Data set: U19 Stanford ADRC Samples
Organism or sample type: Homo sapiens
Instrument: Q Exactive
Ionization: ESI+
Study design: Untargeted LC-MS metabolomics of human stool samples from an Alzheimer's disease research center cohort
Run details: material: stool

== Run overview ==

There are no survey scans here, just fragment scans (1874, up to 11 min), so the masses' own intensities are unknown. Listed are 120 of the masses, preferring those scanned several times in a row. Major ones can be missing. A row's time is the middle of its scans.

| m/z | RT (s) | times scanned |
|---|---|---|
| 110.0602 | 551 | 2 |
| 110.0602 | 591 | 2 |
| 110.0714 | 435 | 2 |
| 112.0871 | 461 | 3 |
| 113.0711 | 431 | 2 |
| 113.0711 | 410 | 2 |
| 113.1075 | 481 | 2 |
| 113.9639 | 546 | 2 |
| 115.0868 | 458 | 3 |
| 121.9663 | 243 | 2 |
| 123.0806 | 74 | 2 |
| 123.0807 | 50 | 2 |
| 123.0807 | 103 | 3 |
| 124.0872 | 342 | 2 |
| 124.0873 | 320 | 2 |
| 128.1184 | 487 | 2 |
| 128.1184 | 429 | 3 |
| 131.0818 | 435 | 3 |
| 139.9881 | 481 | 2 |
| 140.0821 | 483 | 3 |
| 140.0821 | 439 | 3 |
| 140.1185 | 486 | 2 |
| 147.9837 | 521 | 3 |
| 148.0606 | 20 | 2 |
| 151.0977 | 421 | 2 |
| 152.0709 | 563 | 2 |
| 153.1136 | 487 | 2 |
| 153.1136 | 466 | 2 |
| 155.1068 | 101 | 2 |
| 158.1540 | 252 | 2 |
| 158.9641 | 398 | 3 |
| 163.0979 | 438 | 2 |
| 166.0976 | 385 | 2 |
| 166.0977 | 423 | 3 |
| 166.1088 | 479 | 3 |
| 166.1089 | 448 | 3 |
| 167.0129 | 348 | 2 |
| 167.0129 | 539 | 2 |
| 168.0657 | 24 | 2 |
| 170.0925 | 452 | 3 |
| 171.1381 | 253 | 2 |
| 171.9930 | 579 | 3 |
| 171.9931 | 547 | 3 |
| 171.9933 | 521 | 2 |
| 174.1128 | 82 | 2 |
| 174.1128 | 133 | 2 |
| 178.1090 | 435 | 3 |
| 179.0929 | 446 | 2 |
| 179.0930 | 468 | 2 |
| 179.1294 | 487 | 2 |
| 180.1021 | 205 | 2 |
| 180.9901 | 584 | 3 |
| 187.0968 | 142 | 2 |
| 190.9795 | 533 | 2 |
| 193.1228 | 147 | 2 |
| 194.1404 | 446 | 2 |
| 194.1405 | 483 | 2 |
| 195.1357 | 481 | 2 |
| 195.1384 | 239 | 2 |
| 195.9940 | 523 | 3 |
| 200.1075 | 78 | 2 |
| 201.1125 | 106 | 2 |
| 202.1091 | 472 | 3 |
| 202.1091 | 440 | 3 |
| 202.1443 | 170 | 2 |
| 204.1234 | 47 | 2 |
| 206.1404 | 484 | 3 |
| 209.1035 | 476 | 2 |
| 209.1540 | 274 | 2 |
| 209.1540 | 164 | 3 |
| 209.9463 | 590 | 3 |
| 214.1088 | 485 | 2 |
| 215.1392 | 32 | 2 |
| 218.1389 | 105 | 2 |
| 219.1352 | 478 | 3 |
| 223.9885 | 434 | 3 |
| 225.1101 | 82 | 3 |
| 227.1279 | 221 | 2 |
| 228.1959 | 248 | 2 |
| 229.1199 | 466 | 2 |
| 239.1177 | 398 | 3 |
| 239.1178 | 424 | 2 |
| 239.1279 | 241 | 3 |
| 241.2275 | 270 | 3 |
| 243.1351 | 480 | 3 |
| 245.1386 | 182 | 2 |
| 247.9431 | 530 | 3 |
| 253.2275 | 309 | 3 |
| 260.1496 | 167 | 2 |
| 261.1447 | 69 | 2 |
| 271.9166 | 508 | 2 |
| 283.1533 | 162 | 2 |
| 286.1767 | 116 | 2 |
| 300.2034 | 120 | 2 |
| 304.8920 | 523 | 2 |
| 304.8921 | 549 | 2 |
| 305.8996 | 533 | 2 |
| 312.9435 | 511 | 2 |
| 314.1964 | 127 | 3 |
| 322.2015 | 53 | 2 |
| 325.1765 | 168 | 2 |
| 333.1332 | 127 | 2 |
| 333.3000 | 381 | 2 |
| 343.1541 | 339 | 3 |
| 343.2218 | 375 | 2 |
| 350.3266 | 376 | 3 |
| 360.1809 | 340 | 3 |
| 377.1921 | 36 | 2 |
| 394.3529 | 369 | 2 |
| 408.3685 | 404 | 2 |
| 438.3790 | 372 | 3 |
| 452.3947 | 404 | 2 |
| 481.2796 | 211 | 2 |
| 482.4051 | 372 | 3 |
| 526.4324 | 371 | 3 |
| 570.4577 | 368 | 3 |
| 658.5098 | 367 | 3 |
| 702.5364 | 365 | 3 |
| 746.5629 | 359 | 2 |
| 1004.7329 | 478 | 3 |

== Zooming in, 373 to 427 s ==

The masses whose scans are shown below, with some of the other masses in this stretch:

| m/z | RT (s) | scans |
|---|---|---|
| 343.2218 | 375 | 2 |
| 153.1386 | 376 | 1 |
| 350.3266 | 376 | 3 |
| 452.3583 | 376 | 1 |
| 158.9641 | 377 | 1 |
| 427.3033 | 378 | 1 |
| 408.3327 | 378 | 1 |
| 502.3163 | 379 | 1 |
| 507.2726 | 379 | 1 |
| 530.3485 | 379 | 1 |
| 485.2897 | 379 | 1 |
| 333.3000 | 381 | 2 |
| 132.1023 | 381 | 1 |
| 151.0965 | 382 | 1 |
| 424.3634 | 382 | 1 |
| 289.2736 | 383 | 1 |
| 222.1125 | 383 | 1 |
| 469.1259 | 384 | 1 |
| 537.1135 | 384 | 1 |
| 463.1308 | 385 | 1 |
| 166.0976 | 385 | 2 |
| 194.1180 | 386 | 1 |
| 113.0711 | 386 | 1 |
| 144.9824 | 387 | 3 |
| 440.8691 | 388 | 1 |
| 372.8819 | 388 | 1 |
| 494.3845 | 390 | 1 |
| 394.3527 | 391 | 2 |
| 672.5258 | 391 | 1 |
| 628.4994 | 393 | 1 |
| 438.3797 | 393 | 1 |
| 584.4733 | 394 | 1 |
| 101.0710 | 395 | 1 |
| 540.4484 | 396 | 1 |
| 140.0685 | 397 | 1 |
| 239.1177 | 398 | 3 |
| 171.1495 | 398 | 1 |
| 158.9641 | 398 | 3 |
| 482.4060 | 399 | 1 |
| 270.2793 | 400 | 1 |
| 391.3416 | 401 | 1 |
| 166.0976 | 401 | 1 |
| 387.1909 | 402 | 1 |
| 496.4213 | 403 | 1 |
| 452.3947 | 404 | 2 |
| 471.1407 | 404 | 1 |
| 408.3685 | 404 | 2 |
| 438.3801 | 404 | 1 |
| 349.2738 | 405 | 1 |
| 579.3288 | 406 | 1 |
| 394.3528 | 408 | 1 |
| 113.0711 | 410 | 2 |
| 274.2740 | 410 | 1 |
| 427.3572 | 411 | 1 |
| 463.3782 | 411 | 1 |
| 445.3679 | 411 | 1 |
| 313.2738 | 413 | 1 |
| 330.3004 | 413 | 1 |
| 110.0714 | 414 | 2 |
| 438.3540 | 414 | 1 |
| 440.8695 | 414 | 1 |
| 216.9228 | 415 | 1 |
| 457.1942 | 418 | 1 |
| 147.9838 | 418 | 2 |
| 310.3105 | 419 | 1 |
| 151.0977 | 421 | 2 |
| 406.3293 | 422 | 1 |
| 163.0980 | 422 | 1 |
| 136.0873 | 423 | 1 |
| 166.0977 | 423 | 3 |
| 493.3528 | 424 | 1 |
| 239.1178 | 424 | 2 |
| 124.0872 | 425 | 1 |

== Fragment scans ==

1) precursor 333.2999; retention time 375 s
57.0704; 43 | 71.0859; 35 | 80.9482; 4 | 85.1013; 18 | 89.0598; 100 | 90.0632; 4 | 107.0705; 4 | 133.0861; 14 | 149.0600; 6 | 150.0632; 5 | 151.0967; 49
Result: [M+H]+ of C19H40O4; a weak lead is 2-[2-(2-tridecoxyethoxy)ethoxy]ethanol, CCCCCCCCCCCCCOCCOCCOCCO or something close to it. Likely class: Organooxygen compounds.
Peak formulas, by exact mass: 57.0704 = C4H9+; 71.0859 = C5H11+; 85.1013 = C6H13+; 107.0705 = C4H11O3+; 151.0967 = C6H15O4+ (C13H26 lost)

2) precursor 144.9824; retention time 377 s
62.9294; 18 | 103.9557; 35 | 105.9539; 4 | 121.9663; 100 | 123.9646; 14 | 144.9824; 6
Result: Reads as inorganic or metal-containing ion.

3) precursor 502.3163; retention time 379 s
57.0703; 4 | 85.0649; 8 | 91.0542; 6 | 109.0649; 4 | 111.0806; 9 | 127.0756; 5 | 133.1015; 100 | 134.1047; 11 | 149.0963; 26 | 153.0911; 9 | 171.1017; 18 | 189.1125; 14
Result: C29H40O6, [M+NH4]+: CCCc1ccc(C2OC(C(O)CO)C3OC(c4ccc(CCC)cc4)OC(CCC)C3O2)cc1 or an isomer (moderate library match).
Peak formulas, by exact mass: 85.0649 = C5H9O+; 91.0542 = C7H7+; 109.0649 = C7H9O+; 133.1015 = C10H13+; 149.0963 = C10H13O+; 153.0911 = C9H13O2+; 171.1017 = C9H15O3+; 189.1125 = C9H17O4+

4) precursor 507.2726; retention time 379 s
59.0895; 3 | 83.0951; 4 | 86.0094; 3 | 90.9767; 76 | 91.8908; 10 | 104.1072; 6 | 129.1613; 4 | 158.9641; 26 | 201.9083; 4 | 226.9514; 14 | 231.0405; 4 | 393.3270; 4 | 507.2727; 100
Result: Appears at about the same time as scan 3, and together they fit one molecule, C29H40O6, as [M+NH4]+ there and [M+Na]+ here. So this ion is probably C29H40NaO6+.

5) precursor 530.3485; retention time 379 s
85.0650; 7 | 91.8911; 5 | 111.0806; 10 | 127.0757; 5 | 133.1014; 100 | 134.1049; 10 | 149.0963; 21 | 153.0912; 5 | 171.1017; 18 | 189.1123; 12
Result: C31H48NO6+; most likely C31H44O6 as [M+NH4]+. No structure assigned.
Peak formulas, by exact mass: 85.0650 = C5H9O+; 111.0806 = C7H11O+; 127.0757 = C7H11O2+; 133.1014 = C10H13+; 149.0963 = C10H13O+; 153.0912 = C9H13O2+; 171.1017 = C9H15O3+; 189.1123 = C9H17O4+

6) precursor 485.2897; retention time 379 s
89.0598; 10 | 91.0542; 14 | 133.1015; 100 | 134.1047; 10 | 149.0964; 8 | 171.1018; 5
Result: Appears at about the same time as scan 3, and the two masses fit one molecule, C29H40O6, as [M+NH4]+ there and [M+H]+ here. [M+H]+ of C29H40O6, probably CCCc1ccc(C2OC(C(O)CO)C3OC(c4ccc(CCC)cc4)OC(CCC)C3O2)cc1.
Peak formulas, by exact mass: 91.0542 = C7H7+ benzyl/tropylium; 133.1015 = C10H13+; 149.0964 = C10H13O+; 171.1018 = C9H15O3+
Possible structures for C29H40O6 [M+H]+ (probability): CCCc1ccc(C2OC(C(O)CO)C3OC(c4ccc(CCC)cc4)OC(CCC)C3O2)cc1 (0.72); something else (0.28)

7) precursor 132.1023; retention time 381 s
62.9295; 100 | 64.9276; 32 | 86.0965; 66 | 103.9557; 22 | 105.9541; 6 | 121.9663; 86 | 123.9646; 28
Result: C6H14NO2+; most likely C6H13NO2 as [M+H]+. No structure assigned. Some main peaks are unassigned, so the spectrum may be mixed.

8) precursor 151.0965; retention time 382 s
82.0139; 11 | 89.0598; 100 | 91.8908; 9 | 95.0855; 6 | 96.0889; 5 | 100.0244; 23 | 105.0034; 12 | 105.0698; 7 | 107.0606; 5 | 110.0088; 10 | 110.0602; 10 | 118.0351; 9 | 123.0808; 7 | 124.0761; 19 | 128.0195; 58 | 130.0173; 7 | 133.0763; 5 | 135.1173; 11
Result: [M+H]+ of C6H14O4, probably Triethylene glycol, OCCOCCOCCO.

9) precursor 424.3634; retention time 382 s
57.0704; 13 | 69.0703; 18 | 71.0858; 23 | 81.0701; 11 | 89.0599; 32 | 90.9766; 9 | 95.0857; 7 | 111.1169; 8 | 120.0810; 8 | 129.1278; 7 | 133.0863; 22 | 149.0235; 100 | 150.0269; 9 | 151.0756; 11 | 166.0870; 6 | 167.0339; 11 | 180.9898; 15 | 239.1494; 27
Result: Ion formula C22H50NO6+; adduct and structure open. This scan alone may not settle the call.
Peak formulas, by exact mass: 57.0704 = C4H9+; 69.0703 = C5H9+; 71.0858 = C5H11+; 81.0701 = C6H9+; 95.0857 = C7H11+; 111.1169 = C8H15+; 129.1278 = C8H17O+; 151.0756 = C9H11O2+; 239.1494 = C10H23O6+ (C12H27N lost)

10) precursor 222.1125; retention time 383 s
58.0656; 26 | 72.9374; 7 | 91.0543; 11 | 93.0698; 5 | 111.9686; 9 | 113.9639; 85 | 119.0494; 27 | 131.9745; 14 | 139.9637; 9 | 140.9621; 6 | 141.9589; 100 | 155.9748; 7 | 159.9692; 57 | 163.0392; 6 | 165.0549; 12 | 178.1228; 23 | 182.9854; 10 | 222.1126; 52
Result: Tentative composition C12H16NO3+. Some main peaks are unassigned, so the spectrum may be mixed.

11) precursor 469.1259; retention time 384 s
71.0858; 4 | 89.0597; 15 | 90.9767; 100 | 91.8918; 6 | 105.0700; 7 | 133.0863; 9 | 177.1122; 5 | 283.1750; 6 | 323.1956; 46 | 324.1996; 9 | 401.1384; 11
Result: By mass alone: 133.0863 C6H13O3+, 105.0700 C8H9+, 89.0597 C4H9O2+. No formula scored well. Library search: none.

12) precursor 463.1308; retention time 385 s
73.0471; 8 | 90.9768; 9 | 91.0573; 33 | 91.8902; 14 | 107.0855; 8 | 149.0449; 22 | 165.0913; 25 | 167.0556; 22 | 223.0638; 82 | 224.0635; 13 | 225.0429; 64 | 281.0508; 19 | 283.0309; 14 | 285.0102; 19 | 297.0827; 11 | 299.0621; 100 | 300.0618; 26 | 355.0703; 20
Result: By mass alone: 149.0449 C5H9O5+, 107.0855 C8H11+. No formula scored well. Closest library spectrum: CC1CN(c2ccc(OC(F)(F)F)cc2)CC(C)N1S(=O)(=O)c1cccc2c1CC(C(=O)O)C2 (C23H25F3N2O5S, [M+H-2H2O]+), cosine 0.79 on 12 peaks; too weak to name it.

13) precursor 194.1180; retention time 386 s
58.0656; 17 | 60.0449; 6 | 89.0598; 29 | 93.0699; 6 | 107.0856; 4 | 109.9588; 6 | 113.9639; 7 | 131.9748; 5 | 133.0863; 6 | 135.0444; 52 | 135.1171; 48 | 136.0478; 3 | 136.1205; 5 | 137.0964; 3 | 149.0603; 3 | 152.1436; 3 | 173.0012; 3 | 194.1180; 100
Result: Tentative composition C11H16NO2+.
Peak formulas, by exact mass: 58.0656 = C3H8N+ (C8H8O2 lost); 60.0449 = C2H6NO+ (C9H10O lost); 93.0699 = C7H9+ (C4H7NO2 lost); 107.0856 = C8H11+ (C3H5NO2 lost); 135.0444 = C8H7O2+ (C3H9N lost); 135.1171 = C10H15+ (CHNO2 lost); 137.0964 = C9H13O+ (C2H3NO lost); 149.0603 = C9H9O2+ (C2H7N lost); 194.1180 = precursor

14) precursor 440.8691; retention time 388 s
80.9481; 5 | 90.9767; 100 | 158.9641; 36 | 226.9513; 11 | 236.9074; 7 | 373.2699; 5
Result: Reads as inorganic or metal-containing ion.

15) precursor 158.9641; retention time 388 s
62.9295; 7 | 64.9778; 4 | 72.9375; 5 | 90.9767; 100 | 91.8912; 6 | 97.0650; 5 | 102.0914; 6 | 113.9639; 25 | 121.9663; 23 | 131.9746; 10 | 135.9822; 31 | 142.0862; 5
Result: Reads as salt cluster ion.

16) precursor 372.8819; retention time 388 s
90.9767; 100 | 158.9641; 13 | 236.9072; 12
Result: Reads as inorganic or metal-containing ion.

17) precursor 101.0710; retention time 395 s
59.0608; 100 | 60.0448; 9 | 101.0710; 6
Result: C4H9N2O+; most likely C4H8N2O as [M+H]+. No structure assigned. Likely class: Carboxylic acids and derivatives.
Peak formulas, by exact mass: 59.0608 = C2H7N2+ (C2H2O lost); 60.0448 = C2H6NO+ (C2H3N lost); 101.0710 = precursor
Possible structures for C4H8N2O [M+H]+ (probability): CC(=O)N(C)C=N (in silico) (0.20); something else (0.80)

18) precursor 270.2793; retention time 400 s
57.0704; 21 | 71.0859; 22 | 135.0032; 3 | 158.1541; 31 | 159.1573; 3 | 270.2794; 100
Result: C17H36NO+; most likely C17H35NO as [M+H]+. No structure assigned.
Peak formulas, by exact mass: 57.0704 = C4H9+; 71.0859 = C5H11+ (C12H25NO lost); 158.1541 = C9H20NO+ (C8H16 lost); 270.2794 = precursor
Possible structures for C17H35NO [M+H]+ (probability): N,N-bis(2-ethylhexyl)formamide, CCCCC(CC)CN(C=O)CC(CC)CCCC (0.24); N-octylnonanamide, CCCCCCCCNC(=O)CCCCCCCC (0.06); N,N-dioctylformamide, CCCCCCCCN(C=O)CCCCCCCC (0.04); something else (0.66)

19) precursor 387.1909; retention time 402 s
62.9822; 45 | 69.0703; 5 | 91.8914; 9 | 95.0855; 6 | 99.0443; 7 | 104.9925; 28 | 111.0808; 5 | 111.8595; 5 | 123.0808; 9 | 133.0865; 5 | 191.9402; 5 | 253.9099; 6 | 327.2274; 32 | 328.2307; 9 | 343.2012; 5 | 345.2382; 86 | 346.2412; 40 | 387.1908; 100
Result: By mass alone: 133.0865 C6H13O3+, 123.0808 C8H11O+, 111.0808 C7H11O+, 99.0443 C5H7O2+, 95.0855 C7H11+, 69.0703 C5H9+. No formula scored well. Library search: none.

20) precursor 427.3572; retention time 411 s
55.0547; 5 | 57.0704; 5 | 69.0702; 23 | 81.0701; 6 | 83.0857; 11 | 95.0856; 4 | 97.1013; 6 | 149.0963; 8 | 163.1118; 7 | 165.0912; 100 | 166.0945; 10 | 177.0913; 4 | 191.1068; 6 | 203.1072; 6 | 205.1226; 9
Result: Ion formula C29H47O2+; adduct and structure open.
Peak formulas, by exact mass: 55.0547 = C4H7+; 57.0704 = C4H9+; 69.0702 = C5H9+; 81.0701 = C6H9+; 83.0857 = C6H11+; 95.0856 = C7H11+; 97.1013 = C7H13+; 149.0963 = C10H13O+; 163.1118 = C11H15O+; 165.0912 = C10H13O2+; 177.0913 = C11H13O2+; 191.1068 = C12H15O2+; 203.1072 = C13H15O2+; 205.1226 = C13H17O2+

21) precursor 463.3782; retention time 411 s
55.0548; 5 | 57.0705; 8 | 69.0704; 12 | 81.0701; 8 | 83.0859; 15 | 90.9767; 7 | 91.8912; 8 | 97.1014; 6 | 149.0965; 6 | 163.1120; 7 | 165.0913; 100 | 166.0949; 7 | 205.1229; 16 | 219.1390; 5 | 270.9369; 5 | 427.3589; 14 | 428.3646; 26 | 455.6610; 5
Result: [M+H]+ of C29H50O4; a weak lead is Cc1c(C)c2c(c(C)c1O)CCC(C)(CCCC(C)CCCC(C)(O)CCCC(C)(C)O)O2 or something close to it. This scan alone may not settle the call.
Peak formulas, by exact mass: 55.0548 = C4H7+; 57.0705 = C4H9+; 69.0704 = C5H9+; 81.0701 = C6H9+; 83.0859 = C6H11+; 97.1014 = C7H13+; 149.0965 = C10H13O+; 163.1120 = C11H15O+; 165.0913 = C10H13O2+; 205.1229 = C13H17O2+; 219.1390 = C14H19O2+; 427.3589 = C29H47O2+ (2 H2O lost); 428.3646 = C29H48O2+•
Possible structures for C29H50O4 [M+H]+ (probability): Cc1c(C)c2c(c(C)c1O)CCC(C)(CCCC(C)CCCC(C)(O)CCCC(C)(C)O)O2 (0.35); Cc1c(C)c2c(c(C)c1O)CCC(C)(CCCC(C)CC(O)CC(C)CCCC(C)(C)O)O2 (0.06); something else (0.59)

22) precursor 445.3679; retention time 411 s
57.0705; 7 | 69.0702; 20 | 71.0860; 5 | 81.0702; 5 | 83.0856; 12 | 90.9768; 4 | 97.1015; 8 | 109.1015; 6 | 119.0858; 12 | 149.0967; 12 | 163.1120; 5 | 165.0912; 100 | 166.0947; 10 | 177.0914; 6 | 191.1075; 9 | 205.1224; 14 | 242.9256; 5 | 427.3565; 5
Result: Ion formula C29H49O3+; adduct and structure open.
Peak formulas, by exact mass: 57.0705 = C4H9+; 69.0702 = C5H9+; 71.0860 = C5H11+; 81.0702 = C6H9+; 83.0856 = C6H11+; 97.1015 = C7H13+; 109.1015 = C8H13+; 119.0858 = C9H11+; 149.0967 = C10H13O+; 163.1120 = C11H15O+; 165.0912 = C10H13O2+; 177.0914 = C11H13O2+; 191.1075 = C12H15O2+; 205.1224 = C13H17O2+; 427.3565 = C29H47O2+ (H2O lost)

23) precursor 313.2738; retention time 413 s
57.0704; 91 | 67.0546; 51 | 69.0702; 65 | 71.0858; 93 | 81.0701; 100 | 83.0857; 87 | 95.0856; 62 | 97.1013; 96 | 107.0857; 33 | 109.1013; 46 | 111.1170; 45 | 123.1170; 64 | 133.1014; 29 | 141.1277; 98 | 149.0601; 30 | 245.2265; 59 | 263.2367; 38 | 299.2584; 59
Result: Ion formula C19H37O3+; adduct and structure open.
Peak formulas, by exact mass: 57.0704 = C4H9+; 67.0546 = C5H7+; 69.0702 = C5H9+; 71.0858 = C5H11+; 81.0701 = C6H9+; 83.0857 = C6H11+; 95.0856 = C7H11+; 97.1013 = C7H13+; 107.0857 = C8H11+; 109.1013 = C8H13+; 111.1170 = C8H15+; 123.1170 = C9H15+ (C10H22O3 lost); 133.1014 = C10H13+; 141.1277 = C9H17O+ (C10H20O2 lost); 245.2265 = C18H29+; 263.2367 = C18H31O+; 299.2584 = C18H35O3+ (CH2 lost)

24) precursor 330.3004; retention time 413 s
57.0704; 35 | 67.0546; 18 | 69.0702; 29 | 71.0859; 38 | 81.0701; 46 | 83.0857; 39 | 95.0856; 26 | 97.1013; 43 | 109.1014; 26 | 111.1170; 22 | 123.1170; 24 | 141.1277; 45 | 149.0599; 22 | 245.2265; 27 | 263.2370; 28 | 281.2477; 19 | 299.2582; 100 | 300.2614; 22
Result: Ion formula C19H40NO3+; adduct and structure open.
Peak formulas, by exact mass: 57.0704 = C4H9+; 67.0546 = C5H7+; 69.0702 = C5H9+; 71.0859 = C5H11+; 81.0701 = C6H9+; 83.0857 = C6H11+; 95.0856 = C7H11+; 97.1013 = C7H13+; 109.1014 = C8H13+; 111.1170 = C8H15+; 123.1170 = C9H15+; 141.1277 = C9H17O+ (C10H23NO2 lost); 245.2265 = C18H29+; 263.2370 = C18H31O+; 281.2477 = C18H33O2+; 299.2582 = C18H35O3+ (CH5N lost)

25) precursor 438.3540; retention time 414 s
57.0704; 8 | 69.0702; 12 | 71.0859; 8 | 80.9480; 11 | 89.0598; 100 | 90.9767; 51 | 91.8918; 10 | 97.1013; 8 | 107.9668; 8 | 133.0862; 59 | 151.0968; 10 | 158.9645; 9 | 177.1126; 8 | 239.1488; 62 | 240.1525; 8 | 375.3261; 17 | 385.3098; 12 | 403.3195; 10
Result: By mass alone: 151.0968 C6H15O4+, 133.0862 C6H13O3+, 97.1013 C7H13+, 89.0598 C4H9O2+, 71.0859 C5H11+, 69.0702 C5H9+, 57.0704 C4H9+. Possible markers: 133.0862 (polyethylene glycol unit), 89.0598 (polyethylene glycol unit). No formula scored well. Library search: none.

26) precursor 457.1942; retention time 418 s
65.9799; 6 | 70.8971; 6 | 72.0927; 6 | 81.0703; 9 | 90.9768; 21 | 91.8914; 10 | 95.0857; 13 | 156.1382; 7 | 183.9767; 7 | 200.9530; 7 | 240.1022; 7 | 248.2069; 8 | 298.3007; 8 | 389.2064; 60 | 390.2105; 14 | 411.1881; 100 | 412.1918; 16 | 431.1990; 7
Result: Losses from the precursor: CH2O2 to 411.1881. By mass alone: 156.1382 C9H18NO+, 95.0857 C7H11+, 81.0703 C6H9+. Formula candidates: C28H29N2O2S+ 0.26. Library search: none.

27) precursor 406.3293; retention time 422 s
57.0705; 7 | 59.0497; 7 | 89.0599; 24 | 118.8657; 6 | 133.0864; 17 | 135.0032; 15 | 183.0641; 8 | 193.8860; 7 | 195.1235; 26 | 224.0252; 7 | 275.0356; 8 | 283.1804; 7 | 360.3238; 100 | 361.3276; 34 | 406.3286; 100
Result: C23H45NNaO3+; most likely C23H45NO3 as [M+Na]+. No structure assigned. This ion alone may not settle the call.
Peak formulas, by exact mass: 57.0705 = C4H9+; 59.0497 = C3H7O+; 360.3238 = C22H43NNaO+ (CH2O2 lost); 406.3286 = precursor

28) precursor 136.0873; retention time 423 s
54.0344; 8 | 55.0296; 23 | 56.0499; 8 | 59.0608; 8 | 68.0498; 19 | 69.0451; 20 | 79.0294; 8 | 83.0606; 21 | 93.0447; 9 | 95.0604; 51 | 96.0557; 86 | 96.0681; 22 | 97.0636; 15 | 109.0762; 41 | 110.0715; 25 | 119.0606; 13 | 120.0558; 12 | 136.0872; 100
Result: Tentative composition C7H10N3+.
Peak formulas, by exact mass: 54.0344 = C3H4N+ (C4H6N2 lost); 55.0296 = C2H3N2+ (C5H7N lost); 56.0499 = C3H6N+ (C4H4N2 lost); 59.0608 = C2H7N2+ (C5H3N lost); 68.0498 = C4H6N+ (C3H4N2 lost); 69.0451 = C3H5N2+ (C4H5N lost); 79.0294 = C4H3N2+ (C3H7N lost); 83.0606 = C4H7N2+ (C3H3N lost); 93.0447 = C5H5N2+ (C2H5N lost); 95.0604 = C5H7N2+ (C2H3N lost); 96.0557 = C4H6N3+ (C3H4 lost); 109.0762 = C6H9N2+ (HCN lost); 110.0715 = C5H8N3+ (C2H2 lost); 119.0606 = C7H7N2+ (NH3 lost); 120.0558 = C6H6N3+ (CH4 lost); 136.0872 = precursor

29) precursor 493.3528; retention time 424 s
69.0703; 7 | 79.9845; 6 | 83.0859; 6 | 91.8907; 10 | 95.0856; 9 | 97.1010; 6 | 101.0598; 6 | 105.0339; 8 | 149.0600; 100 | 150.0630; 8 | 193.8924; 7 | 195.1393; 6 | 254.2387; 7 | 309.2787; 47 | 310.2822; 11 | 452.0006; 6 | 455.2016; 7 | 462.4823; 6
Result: C29H49O6+; most likely C29H48O6 as [M+H]+. No structure assigned.
Peak formulas, by exact mass: 69.0703 = C5H9+; 83.0859 = C6H11+; 95.0856 = C7H11+; 97.1010 = C7H13+; 101.0598 = C5H9O2+; 105.0339 = C7H5O+; 149.0600 = C9H9O2+; 309.2787 = C20H37O2+ (C9H12O4 lost)
Possible structures for C29H48O6 [M+H]+ (probability): CCCCCCC(O)CCCCCCCCCCC(=O)OCCOCCOC(=O)c1ccccc1 (in silico) (0.20); something else (0.80)

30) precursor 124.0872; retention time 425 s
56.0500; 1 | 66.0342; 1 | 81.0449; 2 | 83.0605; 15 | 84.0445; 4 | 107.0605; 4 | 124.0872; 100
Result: Ion formula C6H10N3+; adduct and structure open.
Peak formulas, by exact mass: 56.0500 = C3H6N+ (C3H4N2 lost); 66.0342 = C4H4N+ (C2H6N2 lost); 81.0449 = C4H5N2+ (C2H5N lost); 83.0605 = C4H7N2+ (C2H3N lost); 107.0605 = C6H7N2+ (NH3 lost); 124.0872 = precursor

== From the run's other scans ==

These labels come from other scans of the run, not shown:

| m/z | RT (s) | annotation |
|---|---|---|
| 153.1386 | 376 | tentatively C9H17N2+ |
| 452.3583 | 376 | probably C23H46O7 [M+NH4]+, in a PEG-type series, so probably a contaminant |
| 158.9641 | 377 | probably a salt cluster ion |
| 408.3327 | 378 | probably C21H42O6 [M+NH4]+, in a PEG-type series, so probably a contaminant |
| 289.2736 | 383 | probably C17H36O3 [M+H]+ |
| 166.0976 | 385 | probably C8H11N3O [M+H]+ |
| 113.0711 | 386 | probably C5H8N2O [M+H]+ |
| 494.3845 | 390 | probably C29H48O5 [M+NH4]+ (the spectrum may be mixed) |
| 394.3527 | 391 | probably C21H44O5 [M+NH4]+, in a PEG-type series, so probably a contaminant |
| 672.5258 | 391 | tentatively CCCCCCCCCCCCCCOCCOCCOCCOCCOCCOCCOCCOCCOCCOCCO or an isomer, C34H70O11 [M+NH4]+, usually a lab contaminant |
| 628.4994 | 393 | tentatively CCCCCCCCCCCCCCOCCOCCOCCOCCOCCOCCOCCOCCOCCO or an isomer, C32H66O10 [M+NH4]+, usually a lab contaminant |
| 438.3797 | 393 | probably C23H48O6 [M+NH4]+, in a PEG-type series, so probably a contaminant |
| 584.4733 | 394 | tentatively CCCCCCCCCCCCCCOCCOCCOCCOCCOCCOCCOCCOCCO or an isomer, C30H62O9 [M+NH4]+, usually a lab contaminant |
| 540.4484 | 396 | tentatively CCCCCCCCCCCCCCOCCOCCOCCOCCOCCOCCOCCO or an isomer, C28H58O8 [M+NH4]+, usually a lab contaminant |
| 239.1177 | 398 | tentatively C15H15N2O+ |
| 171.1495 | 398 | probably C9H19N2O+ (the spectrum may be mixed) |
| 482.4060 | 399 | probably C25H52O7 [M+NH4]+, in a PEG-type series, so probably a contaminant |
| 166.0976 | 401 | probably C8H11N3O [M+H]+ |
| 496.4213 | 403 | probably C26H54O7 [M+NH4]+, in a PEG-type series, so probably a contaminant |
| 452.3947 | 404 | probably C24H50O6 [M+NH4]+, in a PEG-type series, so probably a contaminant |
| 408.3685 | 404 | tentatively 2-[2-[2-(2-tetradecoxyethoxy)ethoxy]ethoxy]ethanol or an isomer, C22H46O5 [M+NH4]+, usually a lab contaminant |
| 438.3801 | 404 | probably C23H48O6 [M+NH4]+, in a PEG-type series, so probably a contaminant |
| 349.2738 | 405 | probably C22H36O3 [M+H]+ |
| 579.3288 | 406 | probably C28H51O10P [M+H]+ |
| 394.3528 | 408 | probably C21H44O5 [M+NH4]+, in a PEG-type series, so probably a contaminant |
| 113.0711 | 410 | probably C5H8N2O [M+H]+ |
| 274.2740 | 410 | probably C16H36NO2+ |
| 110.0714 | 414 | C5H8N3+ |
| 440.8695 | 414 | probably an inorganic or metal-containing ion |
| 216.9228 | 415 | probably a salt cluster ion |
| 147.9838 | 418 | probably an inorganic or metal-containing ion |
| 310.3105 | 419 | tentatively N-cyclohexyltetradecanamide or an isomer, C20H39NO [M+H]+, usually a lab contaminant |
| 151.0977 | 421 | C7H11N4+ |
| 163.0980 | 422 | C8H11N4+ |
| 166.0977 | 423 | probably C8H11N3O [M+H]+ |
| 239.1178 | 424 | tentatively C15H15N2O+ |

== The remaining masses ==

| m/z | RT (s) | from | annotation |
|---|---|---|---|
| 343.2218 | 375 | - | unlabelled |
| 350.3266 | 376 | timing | probably [M+NH4]+ of the molecule that gives 333.3000 (tentatively 2-[2-(2-tridecoxyethoxy)ethoxy]ethanol or an isomer), usually a lab contaminant |
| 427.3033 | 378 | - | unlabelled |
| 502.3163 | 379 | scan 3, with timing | probably [M+NH4]+ of the molecule that gives 485.2897 (C29H40O6) |
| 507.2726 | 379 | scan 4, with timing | probably [M+Na]+ of the molecule that gives 485.2897 (C29H40O6) |
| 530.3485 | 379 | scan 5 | probably C31H44O6 [M+NH4]+ |
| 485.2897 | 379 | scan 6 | likely CCCc1ccc(C2OC(C(O)CO)C3OC(c4ccc(CCC)cc4)OC(CCC)C3O2)cc1, C29H40O6 [M+H]+ |
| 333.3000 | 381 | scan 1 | tentatively 2-[2-(2-tridecoxyethoxy)ethoxy]ethanol or an isomer, C19H40O4 [M+H]+, usually a lab contaminant |
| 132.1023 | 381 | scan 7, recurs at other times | probably C6H13NO2 [M+H]+ (the spectrum may be mixed) (perhaps background, or a peak's tail) |
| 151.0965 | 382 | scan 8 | likely Triethylene glycol, C6H14O4 [M+H]+, usually a lab contaminant |
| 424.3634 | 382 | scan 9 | probably C22H50NO6+ |
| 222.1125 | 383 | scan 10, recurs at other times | tentatively C12H16NO3+ (the spectrum may be mixed) (perhaps background, or a peak's tail) |
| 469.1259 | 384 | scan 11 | unlabelled |
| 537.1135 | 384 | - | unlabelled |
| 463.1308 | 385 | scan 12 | unlabelled |
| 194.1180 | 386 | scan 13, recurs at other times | tentatively C11H16NO2+ (perhaps background, or a peak's tail) |
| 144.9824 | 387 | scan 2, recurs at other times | probably an inorganic or metal-containing ion (perhaps background, or a peak's tail) |
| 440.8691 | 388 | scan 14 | probably an inorganic or metal-containing ion |
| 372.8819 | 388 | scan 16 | probably an inorganic or metal-containing ion |
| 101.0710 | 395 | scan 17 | probably C4H8N2O [M+H]+ |
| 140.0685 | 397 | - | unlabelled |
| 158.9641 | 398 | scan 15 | probably a salt cluster ion |
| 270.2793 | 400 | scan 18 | probably C17H35NO [M+H]+ |
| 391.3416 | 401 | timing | probably [M+H]+ of the molecule that gives 408.3685 (C22H46O5), usually a lab contaminant |
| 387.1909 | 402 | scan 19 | unlabelled |
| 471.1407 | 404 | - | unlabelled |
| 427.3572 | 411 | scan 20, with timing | probably [M+H-2H2O]+ of the molecule that gives 463.3782 (C29H50O4) |
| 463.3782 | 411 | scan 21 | tentatively Cc1c(C)c2c(c(C)c1O)CCC(C)(CCCC(C)CCCC(C)(O)CCCC(C)(C)O)O2 or an isomer, C29H50O4 [M+H]+ |
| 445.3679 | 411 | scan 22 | C29H49O3+ |
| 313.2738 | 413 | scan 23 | C19H37O3+ |
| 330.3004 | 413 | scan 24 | C19H40NO3+ |
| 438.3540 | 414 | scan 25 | unlabelled |
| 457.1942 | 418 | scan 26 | unlabelled |
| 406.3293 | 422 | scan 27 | probably C23H45NO3 [M+Na]+ |
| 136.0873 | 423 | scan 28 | tentatively C7H10N3+ |
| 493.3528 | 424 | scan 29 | probably C29H48O6 [M+H]+ |
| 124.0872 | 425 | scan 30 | C6H10N3+ |

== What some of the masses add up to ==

- At 379 s, 3 masses probably come from one molecule, likely CCCc1ccc(C2OC(C(O)CO)C3OC(c4ccc(CCC)cc4)OC(CCC)C3O2)cc1 (C29H40O6): 485.2897 [M+H]+, 507.2726 [M+Na]+ and 502.3163 [M+NH4]+.
- At 381 s, 2 masses probably come from one molecule, tentatively 2-[2-(2-tridecoxyethoxy)ethoxy]ethanol or an isomer (C19H40O4), usually a lab contaminant: 333.3000 [M+H]+ and 350.3266 [M+NH4]+.
- At 404 s, 2 masses probably come from one molecule, tentatively 2-[2-[2-(2-tetradecoxyethoxy)ethoxy]ethoxy]ethanol or an isomer (C22H46O5), usually a lab contaminant: 408.3685 [M+NH4]+ and 391.3416 [M+H]+.
- At 411 s, 2 masses probably come from one molecule, tentatively Cc1c(C)c2c(c(C)c1O)CCC(C)(CCCC(C)CCCC(C)(O)CCCC(C)(C)O)O2 or an isomer (C29H50O4): 463.3782 [M+H]+ and 427.3572 [M+H-2H2O]+.